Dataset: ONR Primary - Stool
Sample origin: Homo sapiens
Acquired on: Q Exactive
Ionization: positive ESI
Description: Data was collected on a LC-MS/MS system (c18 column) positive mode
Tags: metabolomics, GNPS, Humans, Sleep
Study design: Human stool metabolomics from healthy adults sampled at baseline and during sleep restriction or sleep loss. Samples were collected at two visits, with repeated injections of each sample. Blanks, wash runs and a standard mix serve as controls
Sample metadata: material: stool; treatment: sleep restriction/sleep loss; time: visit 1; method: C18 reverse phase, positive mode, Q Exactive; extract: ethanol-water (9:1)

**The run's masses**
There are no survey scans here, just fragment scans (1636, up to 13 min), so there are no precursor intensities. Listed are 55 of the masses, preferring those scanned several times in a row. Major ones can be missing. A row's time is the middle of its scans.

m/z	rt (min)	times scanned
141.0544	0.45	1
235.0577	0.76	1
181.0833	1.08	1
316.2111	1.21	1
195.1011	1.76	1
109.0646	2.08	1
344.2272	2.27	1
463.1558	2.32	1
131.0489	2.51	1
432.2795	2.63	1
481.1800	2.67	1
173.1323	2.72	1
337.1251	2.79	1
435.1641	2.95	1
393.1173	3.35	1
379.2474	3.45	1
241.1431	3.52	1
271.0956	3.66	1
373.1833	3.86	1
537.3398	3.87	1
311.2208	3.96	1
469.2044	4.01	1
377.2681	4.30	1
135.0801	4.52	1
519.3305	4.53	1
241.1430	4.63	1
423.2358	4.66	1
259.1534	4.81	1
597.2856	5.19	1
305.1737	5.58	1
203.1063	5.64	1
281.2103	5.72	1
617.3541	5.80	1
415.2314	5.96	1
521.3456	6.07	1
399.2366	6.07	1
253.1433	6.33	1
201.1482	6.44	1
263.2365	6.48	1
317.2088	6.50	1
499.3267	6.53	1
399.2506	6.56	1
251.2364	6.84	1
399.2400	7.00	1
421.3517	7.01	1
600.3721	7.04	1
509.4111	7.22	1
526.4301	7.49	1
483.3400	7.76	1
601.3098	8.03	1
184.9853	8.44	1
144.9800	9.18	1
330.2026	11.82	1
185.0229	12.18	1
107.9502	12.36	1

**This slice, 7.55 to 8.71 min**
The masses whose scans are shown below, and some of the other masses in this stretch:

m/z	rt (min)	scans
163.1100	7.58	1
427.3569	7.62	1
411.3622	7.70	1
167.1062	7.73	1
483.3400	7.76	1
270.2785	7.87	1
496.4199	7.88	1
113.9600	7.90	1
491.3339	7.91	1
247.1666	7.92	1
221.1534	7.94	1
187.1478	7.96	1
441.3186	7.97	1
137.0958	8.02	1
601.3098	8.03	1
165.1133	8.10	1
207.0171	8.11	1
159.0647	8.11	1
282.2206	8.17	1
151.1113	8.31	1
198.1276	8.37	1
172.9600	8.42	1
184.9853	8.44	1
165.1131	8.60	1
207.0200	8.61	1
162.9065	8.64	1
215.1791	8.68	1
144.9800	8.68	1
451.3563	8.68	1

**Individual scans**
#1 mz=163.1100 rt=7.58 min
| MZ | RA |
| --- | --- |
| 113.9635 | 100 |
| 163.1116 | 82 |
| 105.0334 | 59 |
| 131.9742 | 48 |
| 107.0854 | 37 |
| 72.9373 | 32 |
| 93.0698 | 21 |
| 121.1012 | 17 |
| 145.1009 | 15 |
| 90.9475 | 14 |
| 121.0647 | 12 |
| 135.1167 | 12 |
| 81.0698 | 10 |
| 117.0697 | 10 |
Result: Tentative composition C11H15O+.

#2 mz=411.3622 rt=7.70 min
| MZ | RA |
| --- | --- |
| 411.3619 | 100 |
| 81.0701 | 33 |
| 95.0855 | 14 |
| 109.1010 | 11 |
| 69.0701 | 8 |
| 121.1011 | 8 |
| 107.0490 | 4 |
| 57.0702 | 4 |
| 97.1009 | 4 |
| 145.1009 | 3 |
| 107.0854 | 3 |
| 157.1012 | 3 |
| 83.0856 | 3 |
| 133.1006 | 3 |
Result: Ion formula C29H47O+; adduct and structure open.
Assigned peaks:
m/z 57.0702 C4H9+
m/z 69.0701 C5H9+
m/z 81.0701 C6H9+
m/z 83.0856 C6H11+
m/z 95.0855 C7H11+
m/z 97.1009 C7H13+
m/z 107.0490 C7H7O+
m/z 107.0854 C8H11+
m/z 109.1010 C8H13+
m/z 133.1006 C10H13+
m/z 145.1009 C11H13+
m/z 157.1012 C12H13+
m/z 411.3619 C29H47O+ (precursor)

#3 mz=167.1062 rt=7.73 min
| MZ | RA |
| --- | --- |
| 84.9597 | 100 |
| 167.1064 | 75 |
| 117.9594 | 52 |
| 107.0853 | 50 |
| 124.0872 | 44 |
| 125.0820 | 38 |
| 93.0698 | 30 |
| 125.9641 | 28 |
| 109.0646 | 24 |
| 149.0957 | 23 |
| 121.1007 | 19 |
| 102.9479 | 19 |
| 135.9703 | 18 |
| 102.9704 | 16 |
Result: Ion formula C10H15O2+; adduct and structure open.

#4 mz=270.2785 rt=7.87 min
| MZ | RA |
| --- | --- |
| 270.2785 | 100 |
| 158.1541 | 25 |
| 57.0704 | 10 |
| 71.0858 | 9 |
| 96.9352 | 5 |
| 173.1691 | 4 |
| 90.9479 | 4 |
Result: Ion C17H36NO+, likely [M+H]+ of C17H35NO; structure open.
Assigned peaks:
m/z 57.0704 C4H9+
m/z 71.0858 C5H11+
m/z 158.1541 C9H20NO+
m/z 270.2785 C17H36NO+ (precursor)
Chance of each structure for C17H35NO [M+H]+:
N,N-bis(2-ethylhexyl)formamide, CCCCC(CC)CN(C=O)CC(CC)CCCC (28%)
N,N-dioctylformamide, CCCCCCCCN(C=O)CCCCCCCC (6%)
N-octylnonanamide, CCCCCCCCNC(=O)CCCCCCCC (4%)
not listed (62%)

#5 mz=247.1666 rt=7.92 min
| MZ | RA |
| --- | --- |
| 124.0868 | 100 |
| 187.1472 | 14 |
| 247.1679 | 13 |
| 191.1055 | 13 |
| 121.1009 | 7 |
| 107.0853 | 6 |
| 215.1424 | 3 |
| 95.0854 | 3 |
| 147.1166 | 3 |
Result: Ion formula C12H19N6+; adduct and structure open. A better scan would help confirm this.
Assigned peaks:
m/z 107.0853 C8H11+
m/z 124.0868 C6H10N3+
m/z 247.1679 C12H19N6+ (precursor)

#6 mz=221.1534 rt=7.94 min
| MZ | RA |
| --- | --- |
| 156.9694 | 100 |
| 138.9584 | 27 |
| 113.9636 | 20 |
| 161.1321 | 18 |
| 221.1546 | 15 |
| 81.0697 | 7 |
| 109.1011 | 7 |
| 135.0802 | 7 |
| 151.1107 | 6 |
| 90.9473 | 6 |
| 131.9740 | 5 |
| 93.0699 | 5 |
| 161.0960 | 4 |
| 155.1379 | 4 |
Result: Tentative composition C14H21O2+. Much of the strong signal is not assigned to this ion.

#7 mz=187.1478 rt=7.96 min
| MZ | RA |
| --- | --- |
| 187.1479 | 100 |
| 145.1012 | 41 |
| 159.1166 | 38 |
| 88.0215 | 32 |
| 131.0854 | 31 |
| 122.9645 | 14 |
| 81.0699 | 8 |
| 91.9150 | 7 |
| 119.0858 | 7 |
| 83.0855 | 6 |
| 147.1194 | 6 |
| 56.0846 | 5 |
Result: Ion formula C14H19+; adduct and structure open.
Assigned peaks:
m/z 81.0699 C6H9+
m/z 83.0855 C6H11+
m/z 119.0858 C9H11+ loss of C5H8
m/z 131.0854 C10H11+ loss of C4H8
m/z 145.1012 C11H13+ loss of C3H6
m/z 159.1166 C12H15+ loss of C2H4
m/z 187.1479 C14H19+ (precursor)

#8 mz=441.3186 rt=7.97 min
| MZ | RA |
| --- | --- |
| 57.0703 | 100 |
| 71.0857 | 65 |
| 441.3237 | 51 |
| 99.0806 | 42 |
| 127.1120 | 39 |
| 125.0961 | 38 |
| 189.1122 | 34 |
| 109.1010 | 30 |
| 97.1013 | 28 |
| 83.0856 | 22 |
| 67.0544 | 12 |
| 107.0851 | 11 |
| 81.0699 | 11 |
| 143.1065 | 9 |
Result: By mass alone: 143.1065 C8H15O2+, 127.1120 C8H15O+, 109.1010 C8H13+, 107.0851 C8H11+, 99.0806 C6H11O+, 97.1013 C7H13+, 83.0856 C6H11+, 81.0699 C6H9+, 71.0857 C5H11+, 67.0544 C5H7+, 57.0703 C4H9+. No formula scored well. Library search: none.

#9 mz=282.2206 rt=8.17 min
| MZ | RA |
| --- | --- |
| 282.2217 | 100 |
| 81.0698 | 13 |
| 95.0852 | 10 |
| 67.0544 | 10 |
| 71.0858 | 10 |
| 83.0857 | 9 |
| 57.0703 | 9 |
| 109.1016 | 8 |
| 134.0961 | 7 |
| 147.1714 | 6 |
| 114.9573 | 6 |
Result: Ion formula C20H28N+; adduct and structure open.
Assigned peaks:
m/z 57.0703 C4H9+
m/z 67.0544 C5H7+
m/z 71.0858 C5H11+
m/z 81.0698 C6H9+
m/z 83.0857 C6H11+
m/z 95.0852 C7H11+
m/z 109.1016 C8H13+
m/z 134.0961 C9H12N+
m/z 282.2217 C20H28N+ (precursor)

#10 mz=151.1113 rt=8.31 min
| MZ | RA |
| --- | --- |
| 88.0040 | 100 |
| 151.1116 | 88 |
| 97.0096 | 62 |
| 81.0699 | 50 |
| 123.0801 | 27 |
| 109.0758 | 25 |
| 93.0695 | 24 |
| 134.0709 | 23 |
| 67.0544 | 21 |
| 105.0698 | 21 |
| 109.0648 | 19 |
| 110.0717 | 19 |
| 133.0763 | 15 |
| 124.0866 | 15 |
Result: Ion formula C10H15O+; adduct and structure open.

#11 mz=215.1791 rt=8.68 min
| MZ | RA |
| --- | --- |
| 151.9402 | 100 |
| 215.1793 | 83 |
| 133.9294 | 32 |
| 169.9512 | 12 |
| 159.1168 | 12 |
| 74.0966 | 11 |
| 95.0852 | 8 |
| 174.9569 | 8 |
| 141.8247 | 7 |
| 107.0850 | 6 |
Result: Tentative composition C16H23+. This spectrum alone may not be enough to confirm it. Much of the strong signal is not assigned to this ion.

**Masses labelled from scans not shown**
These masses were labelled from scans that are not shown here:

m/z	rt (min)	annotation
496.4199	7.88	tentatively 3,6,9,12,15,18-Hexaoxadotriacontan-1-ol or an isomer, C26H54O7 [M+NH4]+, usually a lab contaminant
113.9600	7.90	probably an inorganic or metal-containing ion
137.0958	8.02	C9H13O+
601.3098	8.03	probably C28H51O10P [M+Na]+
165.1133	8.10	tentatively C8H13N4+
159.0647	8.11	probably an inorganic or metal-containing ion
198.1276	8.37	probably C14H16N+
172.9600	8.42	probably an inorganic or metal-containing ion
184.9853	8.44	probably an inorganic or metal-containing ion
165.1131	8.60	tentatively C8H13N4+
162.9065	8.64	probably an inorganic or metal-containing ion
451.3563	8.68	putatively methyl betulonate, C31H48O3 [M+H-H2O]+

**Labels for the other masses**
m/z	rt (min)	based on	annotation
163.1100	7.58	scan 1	tentatively C11H15O+
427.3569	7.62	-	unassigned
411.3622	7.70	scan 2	C29H47O+
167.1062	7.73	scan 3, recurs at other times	probably C10H15O2+ (perhaps background, or a peak's tail)
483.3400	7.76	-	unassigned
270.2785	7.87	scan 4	probably C17H35NO [M+H]+
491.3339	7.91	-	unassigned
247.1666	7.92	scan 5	probably C12H19N6+
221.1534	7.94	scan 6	tentatively C14H21O2+ (the spectrum may be mixed)
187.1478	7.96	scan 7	C14H19+
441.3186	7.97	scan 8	unassigned
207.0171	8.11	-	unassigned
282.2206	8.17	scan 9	C20H28N+
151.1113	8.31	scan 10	probably C10H15O+
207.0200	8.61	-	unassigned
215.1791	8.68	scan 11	tentatively C16H23+ (the spectrum may be mixed)
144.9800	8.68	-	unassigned